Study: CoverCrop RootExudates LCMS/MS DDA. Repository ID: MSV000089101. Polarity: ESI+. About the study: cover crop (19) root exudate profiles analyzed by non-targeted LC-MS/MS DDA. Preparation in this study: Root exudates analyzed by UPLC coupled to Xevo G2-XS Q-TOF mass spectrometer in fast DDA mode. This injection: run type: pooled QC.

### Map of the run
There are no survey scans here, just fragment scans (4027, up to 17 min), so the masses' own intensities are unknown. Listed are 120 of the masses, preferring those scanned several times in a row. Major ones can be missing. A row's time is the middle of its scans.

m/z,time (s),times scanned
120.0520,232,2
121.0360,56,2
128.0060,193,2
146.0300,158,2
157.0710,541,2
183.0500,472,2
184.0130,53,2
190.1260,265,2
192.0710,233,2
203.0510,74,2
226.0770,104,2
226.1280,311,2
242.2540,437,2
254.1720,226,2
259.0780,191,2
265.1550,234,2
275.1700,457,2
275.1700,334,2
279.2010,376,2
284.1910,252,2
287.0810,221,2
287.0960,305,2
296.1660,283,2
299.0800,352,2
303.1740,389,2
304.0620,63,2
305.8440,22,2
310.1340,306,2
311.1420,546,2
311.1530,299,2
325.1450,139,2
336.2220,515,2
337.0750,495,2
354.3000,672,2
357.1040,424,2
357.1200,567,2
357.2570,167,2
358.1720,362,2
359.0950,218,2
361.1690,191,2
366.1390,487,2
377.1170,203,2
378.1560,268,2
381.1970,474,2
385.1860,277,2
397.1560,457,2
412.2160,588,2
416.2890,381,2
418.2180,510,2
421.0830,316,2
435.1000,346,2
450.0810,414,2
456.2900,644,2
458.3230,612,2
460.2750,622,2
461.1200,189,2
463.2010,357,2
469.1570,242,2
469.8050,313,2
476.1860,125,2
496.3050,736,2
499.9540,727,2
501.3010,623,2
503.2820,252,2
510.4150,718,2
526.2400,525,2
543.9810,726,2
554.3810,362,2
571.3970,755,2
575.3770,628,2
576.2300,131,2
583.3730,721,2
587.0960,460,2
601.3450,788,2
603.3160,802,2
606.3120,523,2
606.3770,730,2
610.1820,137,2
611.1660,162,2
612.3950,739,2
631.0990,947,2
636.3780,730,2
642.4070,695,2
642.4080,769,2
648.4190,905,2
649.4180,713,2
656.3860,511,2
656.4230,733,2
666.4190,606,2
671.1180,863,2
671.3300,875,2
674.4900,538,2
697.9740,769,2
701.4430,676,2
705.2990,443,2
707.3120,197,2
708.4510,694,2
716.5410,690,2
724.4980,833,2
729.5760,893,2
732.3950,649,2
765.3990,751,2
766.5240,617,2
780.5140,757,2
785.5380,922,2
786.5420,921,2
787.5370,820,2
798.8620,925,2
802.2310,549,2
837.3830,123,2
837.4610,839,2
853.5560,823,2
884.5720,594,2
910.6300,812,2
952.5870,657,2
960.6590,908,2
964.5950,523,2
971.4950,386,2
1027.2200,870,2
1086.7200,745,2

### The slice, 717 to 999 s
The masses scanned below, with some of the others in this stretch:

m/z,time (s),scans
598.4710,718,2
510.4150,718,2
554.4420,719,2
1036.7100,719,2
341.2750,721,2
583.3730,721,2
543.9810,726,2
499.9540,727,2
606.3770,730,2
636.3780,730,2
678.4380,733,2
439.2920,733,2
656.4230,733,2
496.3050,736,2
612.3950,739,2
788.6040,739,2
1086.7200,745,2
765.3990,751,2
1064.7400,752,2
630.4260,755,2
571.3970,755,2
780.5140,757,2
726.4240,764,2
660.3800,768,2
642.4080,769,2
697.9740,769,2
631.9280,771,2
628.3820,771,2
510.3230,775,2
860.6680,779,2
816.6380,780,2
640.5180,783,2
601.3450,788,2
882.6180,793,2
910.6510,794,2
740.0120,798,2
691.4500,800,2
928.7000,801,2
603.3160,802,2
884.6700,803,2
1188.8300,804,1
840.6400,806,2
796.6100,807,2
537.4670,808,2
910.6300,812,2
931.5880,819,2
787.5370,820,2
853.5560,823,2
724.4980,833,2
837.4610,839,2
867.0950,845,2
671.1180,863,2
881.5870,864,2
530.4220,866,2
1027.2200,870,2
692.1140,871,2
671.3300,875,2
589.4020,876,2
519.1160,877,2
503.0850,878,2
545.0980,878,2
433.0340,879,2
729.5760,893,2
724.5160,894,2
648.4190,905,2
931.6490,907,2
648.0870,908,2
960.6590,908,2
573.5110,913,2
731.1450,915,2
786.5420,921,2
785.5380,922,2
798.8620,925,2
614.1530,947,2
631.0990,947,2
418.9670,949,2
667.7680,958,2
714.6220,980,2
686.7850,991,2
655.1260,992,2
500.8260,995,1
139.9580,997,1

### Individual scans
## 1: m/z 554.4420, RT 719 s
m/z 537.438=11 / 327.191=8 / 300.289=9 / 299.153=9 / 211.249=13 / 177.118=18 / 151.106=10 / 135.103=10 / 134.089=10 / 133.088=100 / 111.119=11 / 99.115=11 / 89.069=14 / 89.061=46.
Ion formula probably C32H60NO6+.
Assigned peaks: 300.289 C18H38NO2+ | 135.103 C6H15O3+

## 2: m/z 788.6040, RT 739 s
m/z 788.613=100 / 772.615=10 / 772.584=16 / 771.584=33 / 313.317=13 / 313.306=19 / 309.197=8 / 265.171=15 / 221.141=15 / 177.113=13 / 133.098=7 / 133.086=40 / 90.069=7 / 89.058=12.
Ion formula probably C40H86NO13+.
Assigned peaks: 788.613 C40H86NO13+ precursor | 772.584 C39H82NO13+ | 771.584 C40H83O13+ | 177.113 C8H17O4+ | 133.086 C6H13O3+

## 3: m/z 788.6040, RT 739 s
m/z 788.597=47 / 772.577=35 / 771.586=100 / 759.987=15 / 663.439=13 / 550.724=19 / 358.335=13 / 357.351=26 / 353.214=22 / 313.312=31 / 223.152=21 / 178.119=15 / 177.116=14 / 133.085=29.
Ion formula probably C40H86NO13+. This scan alone may not settle the call.
Assigned peaks: 772.577 C39H82NO13+ | 771.586 C40H83O13+ | 357.351 C26H45+ | 313.312 C20H41O2+ | 223.152 C10H23O5+ | 133.085 C6H13O3+

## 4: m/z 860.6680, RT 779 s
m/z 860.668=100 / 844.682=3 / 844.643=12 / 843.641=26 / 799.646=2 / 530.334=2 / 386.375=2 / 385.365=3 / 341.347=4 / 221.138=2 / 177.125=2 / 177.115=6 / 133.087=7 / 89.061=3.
Ion formula probably C44H94NO14+. This scan alone may not settle the call.
Assigned peaks: 860.668 C44H94NO14+ precursor | 843.641 C44H91O14+ | 385.365 C24H49O3+ | 221.138 C10H21O5+ | 133.087 C6H13O3+ | 89.061 C4H9O2+

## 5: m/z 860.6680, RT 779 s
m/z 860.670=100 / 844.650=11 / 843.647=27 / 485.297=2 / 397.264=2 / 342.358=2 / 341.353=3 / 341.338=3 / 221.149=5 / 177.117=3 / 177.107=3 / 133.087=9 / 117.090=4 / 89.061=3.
Ion formula probably C44H94NO14+. This scan alone may not settle the call.
Assigned peaks: 860.670 C44H94NO14+ precursor | 843.647 C44H91O14+ | 133.087 C6H13O3+ | 117.090 C6H13O2+ | 89.061 C4H9O2+
Ranked candidates for C44H90O14 [M+NH4]+: CCCCCCCCCCCCCCCCCCOCCOCCOCCOCCOCCOCCOCCOCCOCCOCCOCCOCCOCCO 0.21 | none of these 0.79

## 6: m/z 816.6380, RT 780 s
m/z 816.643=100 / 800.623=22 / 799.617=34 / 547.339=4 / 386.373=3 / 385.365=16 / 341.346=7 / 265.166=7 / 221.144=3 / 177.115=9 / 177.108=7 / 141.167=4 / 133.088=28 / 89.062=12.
Ion formula probably C42H90NO13+.
Assigned peaks: 816.643 C42H90NO13+ precursor | 799.617 C42H87O13+ | 385.365 C24H49O3+ | 265.166 C12H25O6+

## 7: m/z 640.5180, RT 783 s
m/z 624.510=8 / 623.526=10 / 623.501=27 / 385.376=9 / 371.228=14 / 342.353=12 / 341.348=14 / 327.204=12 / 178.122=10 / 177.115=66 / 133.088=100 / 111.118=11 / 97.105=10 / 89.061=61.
Ion formula probably C37H70NO7+.
Assigned peaks: 178.122 C11H16NO+ | 111.118 C8H15+

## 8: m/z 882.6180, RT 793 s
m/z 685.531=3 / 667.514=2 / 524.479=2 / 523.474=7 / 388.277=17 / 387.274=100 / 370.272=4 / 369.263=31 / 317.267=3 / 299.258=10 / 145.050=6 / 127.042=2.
Likely formula C45H84O15 ([M+NH4]+, ion C45H88NO15+).
Assigned peaks: 523.474 C33H63O4+ | 387.274 C21H39O6+ | 370.272 C24H36NO2+ | 369.263 C21H37O5+ | 299.258 C18H35O3+ | 145.050 C6H9O4+

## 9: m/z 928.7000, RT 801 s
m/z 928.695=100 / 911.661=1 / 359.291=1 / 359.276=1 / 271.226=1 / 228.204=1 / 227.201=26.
Likely formula C48H94O15 ([M+NH4]+, ion C48H98NO15+).
Assigned peaks: 928.695 C48H98NO15+ precursor | 271.226 C16H31O3+ | 227.201 C14H27O2+
Ranked candidates for C48H94O15 [M+NH4]+: CCCCCCCCCCCC(=O)OCCOCCOCCOCCOCCOCCOCCOCCOCCOCCOCCOCCOC(=O)CCCCCCCCCCC 0.41 | none of these 0.59

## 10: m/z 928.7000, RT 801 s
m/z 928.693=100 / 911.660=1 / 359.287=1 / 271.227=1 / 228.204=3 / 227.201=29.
Ion formula probably C48H98NO15+. This scan alone may not settle the call.
Assigned peaks: 928.693 C48H98NO15+ precursor | 227.201 C14H27O2+
Ranked candidates for C48H94O15 [M+NH4]+: CCCCCCCCCCCC(=O)OCCOCCOCCOCCOCCOCCOCCOCCOCCOCCOCCOCCOC(=O)CCCCCCCCCCC 0.26 | none of these 0.74

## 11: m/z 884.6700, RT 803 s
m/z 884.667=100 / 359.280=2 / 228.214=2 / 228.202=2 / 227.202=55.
Likely CCCCCCCCCCCC(=O)OCCOCCOCCOCCOCCOCCOCCOCCOCCOCCOCCOC(=O)CCCCCCCCCCC or a close isomer (C46H90O14, [M+NH4]+). Likely class: Glycerolipids.
Assigned peaks: 884.667 C46H94NO14+ precursor | 227.202 C14H27O2+

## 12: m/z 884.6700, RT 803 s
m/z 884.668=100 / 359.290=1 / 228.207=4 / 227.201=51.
Likely CCCCCCCCCCCC(=O)OCCOCCOCCOCCOCCOCCOCCOCCOCCOCCOCCOC(=O)CCCCCCCCCCC or a close isomer (C46H90O14, [M+NH4]+). This scan alone may not settle the call.
Assigned peaks: 884.668 C46H94NO14+ precursor | 227.201 C14H27O2+

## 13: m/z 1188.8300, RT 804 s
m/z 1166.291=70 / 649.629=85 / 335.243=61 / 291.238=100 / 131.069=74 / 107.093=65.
Ion formula probably C61H110N11O12+.
Assigned peaks: 131.069 C6H11O3+
Ranked candidates for C61H109N11O12 [M+H]+: Cyclosporin B, CC=CCC(C)C(O)C1C(=O)NC(C)C(=O)N(C)CC(=O)N(C)C(CC(C)C)C(=O)NC(C(C)C)C(=O)N(C)C(CC(C)C)C(=O)NC(C)C(=O)NC(C)C(=O)N(C)C(CC(C)C)C(=O)N(C)C(CC(C)C)C(=O)N(C)C(C(C)C)C(=O)N1C 0.16 | cyclosporin A metabolite M21, CC=CCC(C)C(O)C1C(=O)NC(CC)C(=O)N(C)CC(=O)NC(CC(C)C)C(=O)NC(C(C)C)C(=O)N(C)C(CC(C)C)C(=O)NC(C)C(=O)NC(C)C(=O)N(C)C(CC(C)C)C(=O)N(C)C(CC(C)C)C(=O)N(C)C(C(C)C)C(=O)N1C 0.05 | Cyclosporin E, CC=CCC(C)C(O)C1C(=O)NC(CC)C(=O)N(C)CC(=O)N(C)C(CC(C)C)C(=O)NC(C(C)C)C(=O)N(C)C(CC(C)C)C(=O)NC(C)C(=O)NC(C)C(=O)N(C)C(CC(C)C)C(=O)N(C)C(CC(C)C)C(=O)NC(C(C)C)C(=O)N1C 0.04 | none of these 0.75

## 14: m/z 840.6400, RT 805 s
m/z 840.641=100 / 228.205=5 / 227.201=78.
Likely CCCCCCCCCCCC(=O)OCCOCCOCCOCCOCCOCCOCCOCCOCCOCCOC(=O)CCCCCCCCCCC or a close isomer (C44H86O13, [M+NH4]+).
Assigned peaks: 840.641 C44H90NO13+ precursor | 227.201 C14H27O2+

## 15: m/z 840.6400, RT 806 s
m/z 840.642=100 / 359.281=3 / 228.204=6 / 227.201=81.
Likely CCCCCCCCCCCC(=O)OCCOCCOCCOCCOCCOCCOCCOCCOCCOCCOC(=O)CCCCCCCCCCC or a close isomer (C44H86O13, [M+NH4]+).
Assigned peaks: 840.642 C44H90NO13+ precursor | 227.201 C14H27O2+

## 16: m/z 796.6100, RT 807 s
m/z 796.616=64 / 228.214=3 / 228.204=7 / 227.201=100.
[M+NH4]+ of C42H82O12; a weak lead is CCCCCCCCCCCC(=O)OCCOCCOCCOCCOCCOCCOCCOCCOCCOC(=O)CCCCCCCCCCC or something close to it.
Assigned peaks: 796.616 C42H86NO12+ precursor | 227.201 C14H27O2+

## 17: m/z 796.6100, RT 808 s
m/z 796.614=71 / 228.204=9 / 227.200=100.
Likely CCCCCCCCCCCC(=O)OCCOCCOCCOCCOCCOCCOCCOCCOCCOC(=O)CCCCCCCCCCC or a close isomer (C42H82O12, [M+NH4]+). Likely class: Glycerolipids.
Assigned peaks: 796.614 C42H86NO12+ precursor | 227.200 C14H27O2+

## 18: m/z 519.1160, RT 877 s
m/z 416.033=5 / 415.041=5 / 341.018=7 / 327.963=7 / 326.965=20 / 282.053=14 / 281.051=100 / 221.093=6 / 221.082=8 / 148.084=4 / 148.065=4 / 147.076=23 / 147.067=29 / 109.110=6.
Reads as siloxane background ion.

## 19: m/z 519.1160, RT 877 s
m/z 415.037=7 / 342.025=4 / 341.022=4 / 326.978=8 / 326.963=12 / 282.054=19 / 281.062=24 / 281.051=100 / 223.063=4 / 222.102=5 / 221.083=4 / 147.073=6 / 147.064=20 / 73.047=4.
Reads as siloxane background ion.

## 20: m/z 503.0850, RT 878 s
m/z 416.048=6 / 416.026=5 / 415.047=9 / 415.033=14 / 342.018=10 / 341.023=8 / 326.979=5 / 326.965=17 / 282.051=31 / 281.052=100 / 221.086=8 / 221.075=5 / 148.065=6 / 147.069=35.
Reads as siloxane background ion.

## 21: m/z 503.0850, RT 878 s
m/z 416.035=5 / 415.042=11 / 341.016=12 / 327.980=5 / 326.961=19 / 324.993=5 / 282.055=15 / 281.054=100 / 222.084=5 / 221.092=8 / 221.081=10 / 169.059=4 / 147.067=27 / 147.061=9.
Reads as siloxane background ion.

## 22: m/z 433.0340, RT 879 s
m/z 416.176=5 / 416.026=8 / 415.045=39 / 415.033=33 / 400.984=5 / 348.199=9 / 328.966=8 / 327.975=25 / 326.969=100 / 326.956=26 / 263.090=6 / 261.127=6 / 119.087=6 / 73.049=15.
Reads as inorganic or metal-containing ion. This scan alone may not settle the call.

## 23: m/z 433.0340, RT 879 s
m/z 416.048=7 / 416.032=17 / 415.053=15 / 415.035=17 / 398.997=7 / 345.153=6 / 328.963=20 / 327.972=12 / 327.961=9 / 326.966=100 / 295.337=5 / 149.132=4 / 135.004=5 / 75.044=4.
Reads as inorganic or metal-containing ion. This scan alone may not settle the call.

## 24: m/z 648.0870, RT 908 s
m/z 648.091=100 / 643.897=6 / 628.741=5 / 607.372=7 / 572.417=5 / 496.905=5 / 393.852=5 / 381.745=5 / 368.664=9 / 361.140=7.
Reads as inorganic or metal-containing ion.

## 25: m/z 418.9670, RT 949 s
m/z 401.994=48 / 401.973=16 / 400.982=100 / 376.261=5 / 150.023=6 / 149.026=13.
Reads as inorganic or metal-containing ion. This scan alone may not settle the call.

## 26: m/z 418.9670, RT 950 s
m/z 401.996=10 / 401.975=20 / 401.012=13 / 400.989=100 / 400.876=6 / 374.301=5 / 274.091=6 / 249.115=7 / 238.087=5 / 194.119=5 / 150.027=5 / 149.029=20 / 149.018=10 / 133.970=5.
Reads as inorganic or metal-containing ion. This scan alone may not settle the call.

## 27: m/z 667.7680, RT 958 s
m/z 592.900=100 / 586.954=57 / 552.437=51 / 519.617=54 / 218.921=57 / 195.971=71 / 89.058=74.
Reads as inorganic or metal-containing ion.

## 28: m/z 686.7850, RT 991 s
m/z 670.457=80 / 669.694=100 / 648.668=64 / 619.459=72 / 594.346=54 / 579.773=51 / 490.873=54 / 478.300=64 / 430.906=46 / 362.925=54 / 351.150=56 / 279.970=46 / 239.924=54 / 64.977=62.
Reads as inorganic or metal-containing ion.

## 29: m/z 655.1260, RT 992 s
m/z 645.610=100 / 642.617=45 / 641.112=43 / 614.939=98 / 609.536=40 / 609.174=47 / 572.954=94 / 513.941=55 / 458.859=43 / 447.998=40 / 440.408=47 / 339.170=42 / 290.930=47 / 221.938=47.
Reads as inorganic or metal-containing ion.

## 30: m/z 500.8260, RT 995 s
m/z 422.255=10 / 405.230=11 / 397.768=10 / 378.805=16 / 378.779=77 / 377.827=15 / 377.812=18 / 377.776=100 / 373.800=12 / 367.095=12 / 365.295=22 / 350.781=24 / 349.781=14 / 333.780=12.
Reads as inorganic or metal-containing ion.

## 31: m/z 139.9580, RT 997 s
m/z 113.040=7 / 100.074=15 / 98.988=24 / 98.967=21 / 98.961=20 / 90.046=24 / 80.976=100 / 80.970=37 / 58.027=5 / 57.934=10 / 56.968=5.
Reads as inorganic or metal-containing ion.

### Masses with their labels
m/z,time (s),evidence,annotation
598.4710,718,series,"likely a PEG-type polymer or detergent, one of a series with steps of C2H4O"
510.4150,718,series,"likely a PEG-type polymer or detergent, one of a series with steps of C2H4O"
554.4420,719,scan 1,"tentatively C32H60NO6+, in a PEG-type series, so probably a contaminant"
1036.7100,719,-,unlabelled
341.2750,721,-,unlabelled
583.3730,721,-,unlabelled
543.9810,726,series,"likely a PEG-type polymer or detergent, one of a series with steps of C2H4O"
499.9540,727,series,"likely a PEG-type polymer or detergent, one of a series with steps of C2H4O"
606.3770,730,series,"likely a PEG-type polymer or detergent, one of a series with steps of C2H4O"
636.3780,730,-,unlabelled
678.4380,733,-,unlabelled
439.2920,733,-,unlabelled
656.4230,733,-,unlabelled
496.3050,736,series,"likely a PEG-type polymer or detergent, one of a series with steps of C2H4O"
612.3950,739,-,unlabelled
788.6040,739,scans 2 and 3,tentatively C40H86NO13+
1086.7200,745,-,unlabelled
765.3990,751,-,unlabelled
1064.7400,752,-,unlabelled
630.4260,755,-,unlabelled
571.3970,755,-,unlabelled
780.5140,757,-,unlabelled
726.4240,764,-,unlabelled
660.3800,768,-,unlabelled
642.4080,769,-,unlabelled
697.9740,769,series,"likely a PEG-type polymer or detergent, one of a series with steps of C2H4O"
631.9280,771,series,"likely a PEG-type polymer or detergent, one of a series with steps of C2H4O"
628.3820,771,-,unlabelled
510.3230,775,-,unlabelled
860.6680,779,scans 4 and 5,tentatively C44H94NO14+
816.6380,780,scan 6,tentatively C42H90NO13+
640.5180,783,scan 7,tentatively C37H70NO7+
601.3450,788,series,"likely a PEG-type polymer or detergent, one of a series with steps of C2H4O"
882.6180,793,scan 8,probably C45H84O15 [M+NH4]+
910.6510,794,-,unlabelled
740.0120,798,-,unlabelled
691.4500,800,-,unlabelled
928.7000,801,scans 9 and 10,probably C48H94O15 [M+NH4]+
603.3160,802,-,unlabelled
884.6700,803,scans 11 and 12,"likely CCCCCCCCCCCC(=O)OCCOCCOCCOCCOCCOCCOCCOCCOCCOCCOCCOC(=O)CCCCCCCCCCC or an isomer, C46H90O14 [M+NH4]+, usually a lab contaminant"
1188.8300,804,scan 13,tentatively C61H110N11O12+
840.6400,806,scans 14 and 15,"likely CCCCCCCCCCCC(=O)OCCOCCOCCOCCOCCOCCOCCOCCOCCOCCOC(=O)CCCCCCCCCCC or an isomer, C44H86O13 [M+NH4]+, usually a lab contaminant"
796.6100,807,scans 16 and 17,"likely CCCCCCCCCCCC(=O)OCCOCCOCCOCCOCCOCCOCCOCCOCCOC(=O)CCCCCCCCCCC or an isomer, C42H82O12 [M+NH4]+, usually a lab contaminant"
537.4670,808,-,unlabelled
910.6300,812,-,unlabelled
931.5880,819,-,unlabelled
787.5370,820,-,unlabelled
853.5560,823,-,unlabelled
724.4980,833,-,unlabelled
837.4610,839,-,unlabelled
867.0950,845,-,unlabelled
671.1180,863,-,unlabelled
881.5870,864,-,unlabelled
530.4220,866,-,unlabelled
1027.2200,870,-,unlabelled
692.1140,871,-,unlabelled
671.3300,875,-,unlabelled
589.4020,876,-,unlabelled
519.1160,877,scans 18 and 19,probably a siloxane background ion
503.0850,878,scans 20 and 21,probably a siloxane background ion
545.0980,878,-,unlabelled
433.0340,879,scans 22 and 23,probably an inorganic or metal-containing ion
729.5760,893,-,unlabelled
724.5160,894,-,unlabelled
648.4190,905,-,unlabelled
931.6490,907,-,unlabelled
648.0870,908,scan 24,probably an inorganic or metal-containing ion
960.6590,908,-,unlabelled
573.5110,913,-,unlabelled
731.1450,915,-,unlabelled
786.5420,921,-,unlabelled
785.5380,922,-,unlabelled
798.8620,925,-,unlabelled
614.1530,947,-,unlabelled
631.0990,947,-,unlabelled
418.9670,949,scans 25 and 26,probably an inorganic or metal-containing ion
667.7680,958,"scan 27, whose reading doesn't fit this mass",unlabelled
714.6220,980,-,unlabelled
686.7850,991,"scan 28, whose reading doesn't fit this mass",unlabelled
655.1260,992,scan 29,probably an inorganic or metal-containing ion
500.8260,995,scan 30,probably an inorganic or metal-containing ion
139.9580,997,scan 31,probably an inorganic or metal-containing ion